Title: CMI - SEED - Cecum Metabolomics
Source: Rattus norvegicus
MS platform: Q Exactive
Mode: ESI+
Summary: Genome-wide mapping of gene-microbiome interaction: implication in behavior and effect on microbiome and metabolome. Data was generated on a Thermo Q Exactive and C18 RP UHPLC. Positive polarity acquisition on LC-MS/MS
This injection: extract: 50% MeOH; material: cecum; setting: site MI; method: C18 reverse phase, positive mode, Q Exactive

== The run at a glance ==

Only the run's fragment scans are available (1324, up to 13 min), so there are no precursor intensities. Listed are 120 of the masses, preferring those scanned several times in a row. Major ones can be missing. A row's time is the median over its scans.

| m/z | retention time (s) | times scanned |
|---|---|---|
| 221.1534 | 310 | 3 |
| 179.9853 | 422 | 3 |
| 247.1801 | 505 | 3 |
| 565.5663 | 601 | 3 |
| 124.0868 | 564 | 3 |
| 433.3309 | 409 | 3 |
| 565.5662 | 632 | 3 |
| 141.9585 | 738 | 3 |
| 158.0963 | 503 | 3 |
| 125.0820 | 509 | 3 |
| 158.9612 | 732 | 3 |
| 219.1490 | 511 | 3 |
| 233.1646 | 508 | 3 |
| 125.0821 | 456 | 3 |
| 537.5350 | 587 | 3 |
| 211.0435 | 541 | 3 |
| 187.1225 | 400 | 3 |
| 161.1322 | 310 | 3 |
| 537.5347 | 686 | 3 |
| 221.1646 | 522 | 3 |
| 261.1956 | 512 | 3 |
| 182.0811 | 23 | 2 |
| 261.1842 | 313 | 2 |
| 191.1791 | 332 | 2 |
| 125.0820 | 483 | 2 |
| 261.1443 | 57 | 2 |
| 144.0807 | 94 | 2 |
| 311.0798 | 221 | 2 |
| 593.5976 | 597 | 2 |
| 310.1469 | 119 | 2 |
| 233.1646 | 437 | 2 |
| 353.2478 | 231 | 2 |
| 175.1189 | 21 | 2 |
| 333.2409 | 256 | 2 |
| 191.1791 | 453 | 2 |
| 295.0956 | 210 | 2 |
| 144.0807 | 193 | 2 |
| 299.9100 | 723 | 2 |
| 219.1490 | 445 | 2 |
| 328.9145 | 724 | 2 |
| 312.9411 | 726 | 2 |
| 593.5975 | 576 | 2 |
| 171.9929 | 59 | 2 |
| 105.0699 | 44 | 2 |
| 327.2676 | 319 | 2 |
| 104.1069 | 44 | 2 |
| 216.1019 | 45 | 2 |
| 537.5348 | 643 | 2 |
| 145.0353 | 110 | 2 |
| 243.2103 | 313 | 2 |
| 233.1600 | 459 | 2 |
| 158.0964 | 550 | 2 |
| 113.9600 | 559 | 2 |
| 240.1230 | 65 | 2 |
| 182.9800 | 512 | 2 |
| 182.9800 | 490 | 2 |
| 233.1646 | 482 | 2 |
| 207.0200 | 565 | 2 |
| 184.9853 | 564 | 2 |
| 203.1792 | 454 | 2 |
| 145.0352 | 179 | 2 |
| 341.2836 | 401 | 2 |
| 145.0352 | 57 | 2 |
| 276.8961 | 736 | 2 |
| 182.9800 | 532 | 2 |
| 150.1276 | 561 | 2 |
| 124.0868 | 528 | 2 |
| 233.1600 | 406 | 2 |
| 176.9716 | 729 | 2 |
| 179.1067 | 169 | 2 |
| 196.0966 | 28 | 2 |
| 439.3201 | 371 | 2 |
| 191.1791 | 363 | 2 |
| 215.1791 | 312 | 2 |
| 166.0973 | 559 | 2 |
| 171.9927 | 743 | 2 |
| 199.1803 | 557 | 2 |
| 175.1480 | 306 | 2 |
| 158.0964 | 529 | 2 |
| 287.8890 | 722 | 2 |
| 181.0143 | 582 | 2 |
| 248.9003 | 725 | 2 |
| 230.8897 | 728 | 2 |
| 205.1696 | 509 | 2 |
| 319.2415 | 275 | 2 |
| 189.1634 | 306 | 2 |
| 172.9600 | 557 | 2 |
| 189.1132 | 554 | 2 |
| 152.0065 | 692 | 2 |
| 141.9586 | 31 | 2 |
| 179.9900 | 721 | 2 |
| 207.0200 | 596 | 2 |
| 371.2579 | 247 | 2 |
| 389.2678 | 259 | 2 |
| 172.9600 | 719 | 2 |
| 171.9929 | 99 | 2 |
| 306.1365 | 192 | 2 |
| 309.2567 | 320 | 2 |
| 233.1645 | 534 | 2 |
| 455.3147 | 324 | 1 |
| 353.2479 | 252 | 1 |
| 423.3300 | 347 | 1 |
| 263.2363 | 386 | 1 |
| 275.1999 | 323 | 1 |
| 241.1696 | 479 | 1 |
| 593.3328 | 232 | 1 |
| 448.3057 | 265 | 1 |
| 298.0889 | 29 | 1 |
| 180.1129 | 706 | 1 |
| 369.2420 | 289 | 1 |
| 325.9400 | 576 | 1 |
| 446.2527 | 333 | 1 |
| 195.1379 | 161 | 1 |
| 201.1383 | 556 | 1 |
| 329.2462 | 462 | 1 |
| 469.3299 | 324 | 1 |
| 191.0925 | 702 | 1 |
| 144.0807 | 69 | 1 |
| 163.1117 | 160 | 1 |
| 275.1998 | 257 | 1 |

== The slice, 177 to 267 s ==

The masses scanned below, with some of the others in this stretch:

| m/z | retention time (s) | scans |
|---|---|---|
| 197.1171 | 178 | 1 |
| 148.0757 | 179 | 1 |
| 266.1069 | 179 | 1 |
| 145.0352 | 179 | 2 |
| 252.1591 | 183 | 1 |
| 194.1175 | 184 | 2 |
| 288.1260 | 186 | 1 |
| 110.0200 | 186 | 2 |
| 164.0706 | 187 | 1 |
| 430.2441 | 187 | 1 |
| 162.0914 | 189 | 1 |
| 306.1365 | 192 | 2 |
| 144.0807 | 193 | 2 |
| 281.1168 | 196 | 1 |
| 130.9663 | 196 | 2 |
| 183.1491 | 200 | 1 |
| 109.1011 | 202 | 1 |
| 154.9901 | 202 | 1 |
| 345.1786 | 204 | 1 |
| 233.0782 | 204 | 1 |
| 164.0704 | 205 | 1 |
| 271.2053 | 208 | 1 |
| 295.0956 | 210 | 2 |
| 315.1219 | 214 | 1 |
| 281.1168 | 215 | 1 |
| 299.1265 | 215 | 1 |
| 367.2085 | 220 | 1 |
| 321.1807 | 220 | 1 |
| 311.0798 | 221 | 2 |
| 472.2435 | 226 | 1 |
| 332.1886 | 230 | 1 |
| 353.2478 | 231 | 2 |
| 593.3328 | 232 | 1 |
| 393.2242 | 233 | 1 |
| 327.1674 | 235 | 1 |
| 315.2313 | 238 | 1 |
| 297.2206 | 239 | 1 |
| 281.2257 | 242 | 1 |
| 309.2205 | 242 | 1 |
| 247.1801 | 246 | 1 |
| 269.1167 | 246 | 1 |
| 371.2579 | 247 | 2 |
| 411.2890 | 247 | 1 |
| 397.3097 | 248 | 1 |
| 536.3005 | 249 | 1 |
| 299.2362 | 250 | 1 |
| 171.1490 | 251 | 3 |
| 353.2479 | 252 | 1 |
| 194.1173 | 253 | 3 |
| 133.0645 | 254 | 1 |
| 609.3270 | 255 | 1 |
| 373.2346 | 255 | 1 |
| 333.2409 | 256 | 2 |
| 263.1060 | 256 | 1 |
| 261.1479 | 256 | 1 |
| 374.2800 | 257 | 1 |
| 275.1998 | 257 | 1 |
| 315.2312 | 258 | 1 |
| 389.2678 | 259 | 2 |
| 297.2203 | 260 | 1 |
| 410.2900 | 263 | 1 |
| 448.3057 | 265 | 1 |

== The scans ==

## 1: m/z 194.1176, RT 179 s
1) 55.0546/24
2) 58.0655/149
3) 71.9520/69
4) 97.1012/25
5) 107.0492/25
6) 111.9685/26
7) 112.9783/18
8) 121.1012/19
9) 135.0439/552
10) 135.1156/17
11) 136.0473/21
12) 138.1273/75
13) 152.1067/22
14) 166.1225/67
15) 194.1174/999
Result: Tentatively (4-carboxyphenyl)methyl-trimethylazanium, C[N+](C)(C)Cc1ccc(C(=O)O)cc1 (C11H16NO2, [M]+). (p = 0.55).
Chance of each structure for C11H16NO2 [M]+: (4-carboxyphenyl)methyl-trimethylazanium, C[N+](C)(C)Cc1ccc(C(=O)O)cc1 (0.55) | (3-carboxyphenyl)methyl-trimethylazanium, C[N+](C)(C)Cc1cccc(C(=O)O)c1 (0.06) | something else (0.39)
Fragment ions: 55.0546 C4H7+ | 58.0655 C3H8N+ | 97.1012 C7H13+ (loss of C4H3NO2) | 107.0492 C7H7O+ (loss of C4H9NO) | 135.0439 C8H7O2+ (loss of C3H9N) | 138.1273 C9H16N+ (loss of C2O2) | 152.1067 C9H14NO+ (loss of C2H2O) | 166.1225 C10H16NO+ (loss of CO) | 194.1174 C11H16NO2+ (precursor)

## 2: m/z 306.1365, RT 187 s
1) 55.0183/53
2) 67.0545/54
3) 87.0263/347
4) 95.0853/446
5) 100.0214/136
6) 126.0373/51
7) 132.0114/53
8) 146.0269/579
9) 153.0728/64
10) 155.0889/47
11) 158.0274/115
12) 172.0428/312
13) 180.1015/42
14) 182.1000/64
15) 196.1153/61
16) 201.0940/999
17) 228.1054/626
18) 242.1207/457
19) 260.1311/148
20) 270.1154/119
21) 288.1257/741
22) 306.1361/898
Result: C13H24NO5S+; most likely C13H23NO5S as [M+H]+. No structure assigned. (p = 0.99). Class: Carboxylic acids and derivatives.
Fragment ions: 55.0183 C3H3O+ | 67.0545 C5H7+ | 87.0263 C4H7S+ | 95.0853 C7H11+ | 100.0214 C4H6NS+ | 126.0373 C6H8NS+ | 132.0114 C4H6NO2S+ | 146.0269 C5H8NO2S+ | 153.0728 C9H13S+ | 155.0889 C9H15S+ | 158.0274 C6H8NO2S+ | 172.0428 C7H10NO2S+ | 180.1015 C10H14NO2+ | 182.1000 C10H16NS+ | 196.1153 C11H18NS+ | 201.0940 C10H17O2S+ | 228.1054 C11H18NO2S+ (loss of C2H6O3) | 242.1207 C12H20NO2S+ (loss of CH2O2 + H2O) | 260.1311 C12H22NO3S+ (loss of CH2O2) | 270.1154 C13H20NO3S+ (loss of 2 H2O) | 288.1257 C13H22NO4S+ (loss of H2O) | 306.1361 C13H24NO5S+ (precursor)

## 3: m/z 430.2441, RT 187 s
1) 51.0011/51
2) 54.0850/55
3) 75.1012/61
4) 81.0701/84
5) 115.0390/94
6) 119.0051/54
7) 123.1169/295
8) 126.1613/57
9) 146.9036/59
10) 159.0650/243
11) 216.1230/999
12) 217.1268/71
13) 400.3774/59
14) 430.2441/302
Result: Likely COC(=O)CCC(=O)OCCN1C(C)(C)CC(OC(=O)CCC(=O)OC)CC1(C)C (C21H35NO8, [M+H]+). (p = 0.76).
Chance of each structure for C21H35NO8 [M+H]+: COC(=O)CCC(=O)OCCN1C(C)(C)CC(OC(=O)CCC(=O)OC)CC1(C)C (0.76) | something else (0.24)
Fragment ions: 81.0701 C6H9+ | 115.0390 C5H7O3+ (*C(=O)CCC(=O)OC) | 123.1169 C9H15+ | 159.0650 C7H11O4+ (*CCOC(=O)CCC(=O)OC) | 216.1230 C10H18NO4+ | 430.2441 C21H36NO8+ (precursor)

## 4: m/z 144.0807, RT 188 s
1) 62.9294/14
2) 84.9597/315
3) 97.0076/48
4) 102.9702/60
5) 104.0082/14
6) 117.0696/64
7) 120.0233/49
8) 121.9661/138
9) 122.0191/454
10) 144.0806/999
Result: Ion formula C10H10N+; adduct and structure open. This ion alone may not settle the call.

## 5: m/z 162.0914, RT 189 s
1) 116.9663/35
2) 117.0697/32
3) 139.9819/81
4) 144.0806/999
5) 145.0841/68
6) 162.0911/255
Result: Likely Indole-3-ethanol, OCCc1c[nH]c2ccccc12 (C10H11NO, [M+H]+). (p = 0.73).
Chance of each structure for C10H11NO [M+H]+: Indole-3-ethanol, OCCc1c[nH]c2ccccc12 (0.73) | something else (0.27)
Fragment ions: 144.0806 C10H10N+ (loss of H2O) | 162.0911 C10H12NO+ (precursor)

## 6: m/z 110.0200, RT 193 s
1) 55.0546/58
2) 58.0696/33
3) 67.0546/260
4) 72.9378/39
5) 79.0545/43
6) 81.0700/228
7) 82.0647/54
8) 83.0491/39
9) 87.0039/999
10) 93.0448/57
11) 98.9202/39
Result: Likely inorganic or metal-containing ion. This scan alone may not settle the call. (p = 0.90)

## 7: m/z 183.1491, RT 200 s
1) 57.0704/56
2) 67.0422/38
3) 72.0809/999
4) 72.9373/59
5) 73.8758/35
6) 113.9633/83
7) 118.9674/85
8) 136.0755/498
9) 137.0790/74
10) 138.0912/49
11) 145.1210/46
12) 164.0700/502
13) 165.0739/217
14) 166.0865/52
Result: Ion formula C10H19N2O+; adduct and structure open. Much of the strong signal is not assigned to this ion.

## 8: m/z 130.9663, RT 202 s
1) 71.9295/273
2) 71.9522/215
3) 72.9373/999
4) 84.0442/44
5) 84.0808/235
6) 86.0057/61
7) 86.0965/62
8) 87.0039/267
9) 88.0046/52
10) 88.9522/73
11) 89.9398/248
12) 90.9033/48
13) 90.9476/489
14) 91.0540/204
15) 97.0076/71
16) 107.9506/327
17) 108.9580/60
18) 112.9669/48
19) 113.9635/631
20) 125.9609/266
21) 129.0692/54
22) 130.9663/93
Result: Likely inorganic or metal-containing ion. (p = 0.80)

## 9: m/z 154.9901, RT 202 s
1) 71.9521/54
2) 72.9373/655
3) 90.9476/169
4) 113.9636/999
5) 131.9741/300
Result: Likely inorganic or metal-containing ion. (p = 0.80)

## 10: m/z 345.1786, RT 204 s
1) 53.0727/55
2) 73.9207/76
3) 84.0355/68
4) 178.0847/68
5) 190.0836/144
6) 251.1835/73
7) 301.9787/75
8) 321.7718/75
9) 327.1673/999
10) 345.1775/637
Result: Ion formula probably C17H26N2NaO4+. This scan alone may not settle the call. (p = 0.70).
Fragment ions: 178.0847 C8H13NNaO2+ | 190.0836 C9H13NNaO2+ | 327.1673 C17H24N2NaO3+ (loss of H2O) | 345.1775 C17H26N2NaO4+ (precursor)

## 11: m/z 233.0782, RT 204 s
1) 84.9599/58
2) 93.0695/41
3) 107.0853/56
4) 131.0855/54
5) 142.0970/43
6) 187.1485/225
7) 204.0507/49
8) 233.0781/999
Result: Ion formula C11H14NaO4+; adduct and structure open. This scan alone may not settle the call.

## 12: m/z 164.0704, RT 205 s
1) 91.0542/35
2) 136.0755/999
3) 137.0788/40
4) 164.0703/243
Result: Ion formula C9H10NO2+; adduct and structure open. This scan alone may not settle the call. (p = 0.97).
Fragment ions: 136.0755 C8H10NO+ (loss of CO) | 164.0703 C9H10NO2+ (precursor)

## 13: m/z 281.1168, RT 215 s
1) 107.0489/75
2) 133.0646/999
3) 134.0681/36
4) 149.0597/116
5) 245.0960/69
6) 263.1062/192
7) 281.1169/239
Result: Ion formula C18H17O3+; adduct and structure open. (p = 0.98).
Fragment ions: 107.0489 C7H7O+ | 133.0646 C9H9O+ | 149.0597 C9H9O2+ | 245.0960 C18H13O+ (loss of 2 H2O) | 263.1062 C18H15O2+ (loss of H2O) | 281.1169 C18H17O3+ (precursor)

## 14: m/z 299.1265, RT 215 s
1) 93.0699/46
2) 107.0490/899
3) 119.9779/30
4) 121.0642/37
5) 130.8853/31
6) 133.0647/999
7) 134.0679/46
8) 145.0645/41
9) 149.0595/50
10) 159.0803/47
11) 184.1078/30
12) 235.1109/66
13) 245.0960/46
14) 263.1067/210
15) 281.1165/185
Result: Putatively Enterolactone (C18H18O4, [M+H]+): O=C1OCC(Cc2cccc(O)c2)C1Cc1cccc(O)c1 Stereochemistry is not determined.
Fragment ions: 107.0490 C7H7O+ (*Cc1cccc(O)c1) | 121.0642 C8H9O+ | 133.0647 C9H9O+ | 145.0645 C10H9O+ | 149.0595 C9H9O2+ | 159.0803 C11H11O+ | 235.1109 C17H15O+ (loss of CH2O2 + H2O) | 245.0960 C18H13O+ (loss of 3 H2O) | 263.1067 C18H15O2+ (loss of 2 H2O) | 281.1165 C18H17O3+ (loss of H2O)

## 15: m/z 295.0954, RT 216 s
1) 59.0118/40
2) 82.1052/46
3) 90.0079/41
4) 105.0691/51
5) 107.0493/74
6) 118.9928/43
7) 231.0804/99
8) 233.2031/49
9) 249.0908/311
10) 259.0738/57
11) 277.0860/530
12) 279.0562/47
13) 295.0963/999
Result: Ion formula C18H15O4+; adduct and structure open. (p = 0.99).
Fragment ions: 59.0118 C2H3O2+ | 105.0691 C8H9+ | 107.0493 C7H7O+ | 231.0804 C17H11O+ (loss of CH2O2 + H2O) | 249.0908 C17H13O2+ (loss of CH2O2) | 277.0860 C18H13O3+ (loss of H2O) | 295.0963 C18H15O4+ (precursor)

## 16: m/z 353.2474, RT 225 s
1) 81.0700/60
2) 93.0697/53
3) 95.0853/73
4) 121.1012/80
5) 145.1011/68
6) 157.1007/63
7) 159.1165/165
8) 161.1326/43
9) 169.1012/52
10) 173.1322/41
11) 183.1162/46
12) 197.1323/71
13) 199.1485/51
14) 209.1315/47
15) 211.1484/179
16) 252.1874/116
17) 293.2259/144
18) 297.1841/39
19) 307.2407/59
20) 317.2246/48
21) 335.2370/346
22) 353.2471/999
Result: Ion formula C24H33O2+; adduct and structure open. (p = 0.99).
Fragment ions: 81.0700 C6H9+ | 93.0697 C7H9+ | 95.0853 C7H11+ | 121.1012 C9H13+ | 145.1011 C11H13+ | 157.1007 C12H13+ | 159.1165 C12H15+ | 161.1326 C12H17+ | 169.1012 C13H13+ | 173.1322 C13H17+ | 183.1162 C14H15+ | 197.1323 C15H17+ | 199.1485 C15H19+ | 209.1315 C16H17+ | 211.1484 C16H19+ | 252.1874 C19H24+• | 293.2259 C22H29+ (loss of C2H4O2) | 297.1841 C20H25O2+ (loss of C4H8) | 307.2407 C23H31+ (loss of CH2O2) | 335.2370 C24H31O+ (loss of H2O) | 353.2471 C24H33O2+ (precursor)

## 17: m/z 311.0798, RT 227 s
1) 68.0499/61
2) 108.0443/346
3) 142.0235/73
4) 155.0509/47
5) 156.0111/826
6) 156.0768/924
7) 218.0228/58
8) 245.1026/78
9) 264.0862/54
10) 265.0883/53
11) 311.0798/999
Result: Putatively Sulfadimethoxine (C12H14N4O4S, [M+H]+): c1cc(N)ccc1S(=O)(=O)Nc1cc(OC)nc(OC)n1.
Fragment ions: 108.0443 C6H6NO+ | 156.0111 C6H6NO2S+ (*S(=O)(=O)c1ccc(N)cc1) | 156.0768 C6H10N3O2+ (*Nc1cc(OC)nc(OC)n1) | 218.0228 C6H8N3O4S+ (*S(=O)(=O)Nc1cc(OC)nc(OC)n1) | 245.1026 C12H13N4O2+ (loss of H2O2S) | 311.0798 C12H15N4O4S+ (precursor)

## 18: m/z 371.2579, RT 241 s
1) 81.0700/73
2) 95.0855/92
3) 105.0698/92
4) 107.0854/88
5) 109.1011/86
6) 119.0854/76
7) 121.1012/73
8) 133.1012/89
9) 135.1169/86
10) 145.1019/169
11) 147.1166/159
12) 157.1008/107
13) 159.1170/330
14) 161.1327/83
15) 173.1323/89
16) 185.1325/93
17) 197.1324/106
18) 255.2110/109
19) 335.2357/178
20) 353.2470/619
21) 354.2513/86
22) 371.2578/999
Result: Ion formula C24H35O3+; adduct and structure open. (p = 1.00).
Fragment ions: 81.0700 C6H9+ | 95.0855 C7H11+ | 105.0698 C8H9+ | 107.0854 C8H11+ | 109.1011 C8H13+ | 119.0854 C9H11+ | 121.1012 C9H13+ | 133.1012 C10H13+ | 135.1169 C10H15+ | 145.1019 C11H13+ | 147.1166 C11H15+ | 157.1008 C12H13+ | 159.1170 C12H15+ | 161.1327 C12H17+ | 173.1323 C13H17+ | 185.1325 C14H17+ | 197.1324 C15H17+ | 255.2110 C19H27+ | 335.2357 C24H31O+ (loss of 2 H2O) | 353.2470 C24H33O2+ (loss of H2O) | 371.2578 C24H35O3+ (precursor)

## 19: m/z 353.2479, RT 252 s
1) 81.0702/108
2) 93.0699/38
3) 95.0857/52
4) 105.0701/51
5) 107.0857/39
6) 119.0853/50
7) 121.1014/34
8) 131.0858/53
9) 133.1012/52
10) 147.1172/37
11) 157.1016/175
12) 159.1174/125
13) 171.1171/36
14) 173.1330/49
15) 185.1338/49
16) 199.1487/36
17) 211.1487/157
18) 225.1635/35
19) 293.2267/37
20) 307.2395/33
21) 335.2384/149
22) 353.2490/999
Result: Ion formula C24H33O2+; adduct and structure open. (p = 0.99).
Fragment ions: 81.0702 C6H9+ | 93.0699 C7H9+ | 95.0857 C7H11+ | 105.0701 C8H9+ | 107.0857 C8H11+ | 119.0853 C9H11+ | 121.1014 C9H13+ | 131.0858 C10H11+ | 133.1012 C10H13+ | 147.1172 C11H15+ | 157.1016 C12H13+ | 159.1174 C12H15+ | 171.1171 C13H15+ | 173.1330 C13H17+ | 199.1487 C15H19+ | 211.1487 C16H19+ | 225.1635 C17H21+ | 293.2267 C22H29+ (loss of C2H4O2) | 353.2490 C24H33O2+ (precursor)

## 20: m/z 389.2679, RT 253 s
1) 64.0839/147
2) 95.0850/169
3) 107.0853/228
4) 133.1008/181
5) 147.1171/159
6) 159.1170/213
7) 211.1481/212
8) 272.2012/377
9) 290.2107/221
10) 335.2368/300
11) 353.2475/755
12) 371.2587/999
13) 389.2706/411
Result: Ion formula C24H37O4+; adduct and structure open. (p = 0.96).
Chance of each structure for C24H36O4 [M+H]+: 3beta-Hydroxy-11-oxo-5beta-chol-8-en-24-oic Acid, CC(CCC(=O)O)C1CCC2C3=C(C(=O)CC21C)C1(C)CCC(O)CC1CC3 (0.07) | 3beta-Hydroxy-7-oxochol-5-en-24-oic Acid, CC(CCC(=O)O)C1CCC2C3C(=O)C=C4CC(O)CCC4(C)C3CCC12C (0.05) | something else (0.88)
Fragment ions: 95.0850 C7H11+ | 107.0853 C8H11+ | 133.1008 C10H13+ | 147.1171 C11H15+ | 159.1170 C12H15+ | 211.1481 C16H19+ | 335.2368 C24H31O+ (loss of 3 H2O) | 353.2475 C24H33O2+ (loss of 2 H2O) | 371.2587 C24H35O3+ (loss of H2O) | 389.2706 C24H37O4+ (precursor)

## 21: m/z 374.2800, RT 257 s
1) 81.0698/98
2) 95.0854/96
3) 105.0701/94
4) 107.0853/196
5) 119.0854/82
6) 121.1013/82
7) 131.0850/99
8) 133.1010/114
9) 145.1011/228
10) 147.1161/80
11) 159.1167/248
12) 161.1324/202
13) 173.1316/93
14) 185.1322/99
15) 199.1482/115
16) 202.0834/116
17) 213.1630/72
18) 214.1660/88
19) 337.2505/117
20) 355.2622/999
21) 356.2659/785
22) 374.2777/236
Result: By mass alone: 161.1324 C12H17+, 159.1167 C12H15+, 147.1161 C11H15+, 145.1011 C11H13+, 133.1010 C10H13+, 131.0850 C10H11+, 121.1013 C9H13+, 119.0854 C9H11+, 107.0853 C8H11+, 105.0701 C8H9+, 95.0854 C7H11+, 81.0698 C6H9+. No confident formula. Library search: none.

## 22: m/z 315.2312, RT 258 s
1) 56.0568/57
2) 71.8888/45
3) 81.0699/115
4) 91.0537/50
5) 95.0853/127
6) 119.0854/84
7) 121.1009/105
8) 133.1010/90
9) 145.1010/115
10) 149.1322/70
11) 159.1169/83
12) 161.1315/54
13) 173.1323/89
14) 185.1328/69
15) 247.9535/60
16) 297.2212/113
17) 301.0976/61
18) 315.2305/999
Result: Ion formula C21H31O2+; adduct and structure open. (p = 1.00). Class: Steroids and steroid derivatives.
Fragment ions: 81.0699 C6H9+ | 91.0537 C7H7+ | 95.0853 C7H11+ | 119.0854 C9H11+ | 121.1009 C9H13+ | 133.1010 C10H13+ | 145.1010 C11H13+ | 149.1322 C11H17+ | 159.1169 C12H15+ | 161.1315 C12H17+ | 173.1323 C13H17+ | 185.1328 C14H17+ | 297.2212 C21H29O+ (loss of H2O) | 315.2305 C21H31O2+ (precursor)

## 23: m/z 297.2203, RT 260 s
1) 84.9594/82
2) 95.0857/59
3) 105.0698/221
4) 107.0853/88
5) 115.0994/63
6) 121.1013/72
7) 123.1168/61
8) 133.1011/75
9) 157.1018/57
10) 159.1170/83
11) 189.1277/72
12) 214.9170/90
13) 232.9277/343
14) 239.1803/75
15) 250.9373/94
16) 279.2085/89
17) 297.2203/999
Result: Ion formula probably C21H29O+. This scan alone may not settle the call.

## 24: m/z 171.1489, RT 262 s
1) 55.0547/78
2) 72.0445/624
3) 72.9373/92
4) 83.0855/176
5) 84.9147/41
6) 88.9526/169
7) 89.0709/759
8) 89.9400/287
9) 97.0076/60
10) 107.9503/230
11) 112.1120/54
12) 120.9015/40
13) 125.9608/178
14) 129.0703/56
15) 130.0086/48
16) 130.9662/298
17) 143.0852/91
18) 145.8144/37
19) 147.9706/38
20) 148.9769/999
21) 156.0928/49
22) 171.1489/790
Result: Ion formula probably C9H19N2O+.

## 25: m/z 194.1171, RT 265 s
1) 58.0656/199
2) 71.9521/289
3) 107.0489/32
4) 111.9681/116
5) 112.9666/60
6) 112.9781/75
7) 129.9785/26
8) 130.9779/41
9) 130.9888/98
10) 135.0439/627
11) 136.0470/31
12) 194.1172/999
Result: C11H16NO2+; most likely C11H16NO2 as [M]+. No structure assigned. (p = 0.81).
Chance of each structure for C11H16NO2 [M]+: (4-carboxyphenyl)methyl-trimethylazanium, C[N+](C)(C)Cc1ccc(C(=O)O)cc1 (0.48) | (3-carboxyphenyl)methyl-trimethylazanium, C[N+](C)(C)Cc1cccc(C(=O)O)c1 (0.03) | something else (0.49)
Fragment ions: 58.0656 C3H8N+ | 107.0489 C7H7O+ (loss of C4H9NO) | 135.0439 C8H7O2+ (loss of C3H9N) | 194.1172 C11H16NO2+ (precursor)

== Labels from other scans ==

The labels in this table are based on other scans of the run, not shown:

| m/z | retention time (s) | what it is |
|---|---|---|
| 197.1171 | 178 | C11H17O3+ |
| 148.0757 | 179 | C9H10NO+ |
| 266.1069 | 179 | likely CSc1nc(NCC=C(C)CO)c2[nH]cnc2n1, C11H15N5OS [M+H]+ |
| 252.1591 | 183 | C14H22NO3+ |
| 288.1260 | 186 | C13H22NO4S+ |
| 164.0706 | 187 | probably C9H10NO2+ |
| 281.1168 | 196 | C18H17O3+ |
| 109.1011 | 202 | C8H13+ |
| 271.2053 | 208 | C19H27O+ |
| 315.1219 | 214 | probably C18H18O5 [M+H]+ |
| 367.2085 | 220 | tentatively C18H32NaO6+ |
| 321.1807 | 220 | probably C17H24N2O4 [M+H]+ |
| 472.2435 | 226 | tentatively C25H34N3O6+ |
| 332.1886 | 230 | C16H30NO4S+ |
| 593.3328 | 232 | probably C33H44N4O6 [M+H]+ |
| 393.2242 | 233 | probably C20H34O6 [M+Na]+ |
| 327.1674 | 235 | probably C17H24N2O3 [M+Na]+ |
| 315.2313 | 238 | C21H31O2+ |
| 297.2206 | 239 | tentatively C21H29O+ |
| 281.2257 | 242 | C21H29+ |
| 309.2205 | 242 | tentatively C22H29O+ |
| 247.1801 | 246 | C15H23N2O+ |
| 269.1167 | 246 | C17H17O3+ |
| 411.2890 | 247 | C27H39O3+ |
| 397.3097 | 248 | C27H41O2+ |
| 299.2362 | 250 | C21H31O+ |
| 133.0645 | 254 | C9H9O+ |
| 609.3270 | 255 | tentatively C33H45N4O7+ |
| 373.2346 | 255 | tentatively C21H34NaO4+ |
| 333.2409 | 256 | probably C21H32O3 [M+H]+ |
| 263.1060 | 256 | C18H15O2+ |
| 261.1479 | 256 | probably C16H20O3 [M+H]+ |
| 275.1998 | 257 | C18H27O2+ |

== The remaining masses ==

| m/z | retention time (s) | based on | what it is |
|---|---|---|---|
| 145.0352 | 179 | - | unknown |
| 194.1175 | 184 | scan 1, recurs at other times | tentatively (4-carboxyphenyl)methyl-trimethylazanium, C11H16NO2 [M]+, usually a lab contaminant (perhaps background, or a peak's tail) |
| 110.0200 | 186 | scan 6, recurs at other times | probably an inorganic or metal-containing ion (perhaps background, or a peak's tail) |
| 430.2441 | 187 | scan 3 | likely COC(=O)CCC(=O)OCCN1C(C)(C)CC(OC(=O)CCC(=O)OC)CC1(C)C, C21H35NO8 [M+H]+, usually a lab contaminant |
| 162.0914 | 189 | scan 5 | likely Indole-3-ethanol, C10H11NO [M+H]+ |
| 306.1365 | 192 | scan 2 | probably C13H23NO5S [M+H]+ |
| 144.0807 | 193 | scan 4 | probably C10H10N+ |
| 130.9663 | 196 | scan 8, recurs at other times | probably an inorganic or metal-containing ion (perhaps background, or a peak's tail) |
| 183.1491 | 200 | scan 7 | probably C10H19N2O+ (the spectrum may be mixed) |
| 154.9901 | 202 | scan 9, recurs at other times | probably an inorganic or metal-containing ion (perhaps background, or a peak's tail) |
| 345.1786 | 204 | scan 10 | tentatively C17H26N2NaO4+ |
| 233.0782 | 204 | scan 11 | probably C11H14NaO4+ |
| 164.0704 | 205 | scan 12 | probably C9H10NO2+ |
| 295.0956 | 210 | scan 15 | C18H15O4+ |
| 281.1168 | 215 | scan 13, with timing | probably [M+H-H2O]+ of the molecule that gives 299.1265 (putatively Enterolactone) |
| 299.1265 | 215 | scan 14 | putatively Enterolactone, C18H18O4 [M+H]+ |
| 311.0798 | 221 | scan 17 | putatively Sulfadimethoxine, C12H14N4O4S [M+H]+, often an added standard |
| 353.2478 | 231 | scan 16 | C24H33O2+ |
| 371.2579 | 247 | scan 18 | C24H35O3+ |
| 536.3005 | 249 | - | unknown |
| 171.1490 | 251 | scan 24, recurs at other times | tentatively C9H19N2O+ (perhaps background, or a peak's tail) |
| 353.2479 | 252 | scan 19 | C24H33O2+ |
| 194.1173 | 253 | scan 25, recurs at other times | probably C11H16NO2 [M]+ (perhaps background, or a peak's tail) |
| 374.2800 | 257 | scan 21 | unknown |
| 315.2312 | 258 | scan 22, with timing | probably [M+H-H2O]+ of the molecule that gives 333.2409 (C21H32O3) |
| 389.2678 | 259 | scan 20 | C24H37O4+ |
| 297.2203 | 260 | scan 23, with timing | probably [M+H-2H2O]+ of the molecule that gives 333.2409 (C21H32O3) |
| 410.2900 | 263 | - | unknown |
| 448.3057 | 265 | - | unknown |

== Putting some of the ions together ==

- At 215 s, 2 masses probably come from one molecule, putatively Enterolactone (C18H18O4): 299.1265 [M+H]+ and 281.1168 [M+H-H2O]+.
- At 256 s, 3 masses probably come from one molecule, C21H32O3: 333.2409 [M+H]+, 315.2312 [M+H-H2O]+ and 297.2203 [M+H-2H2O]+.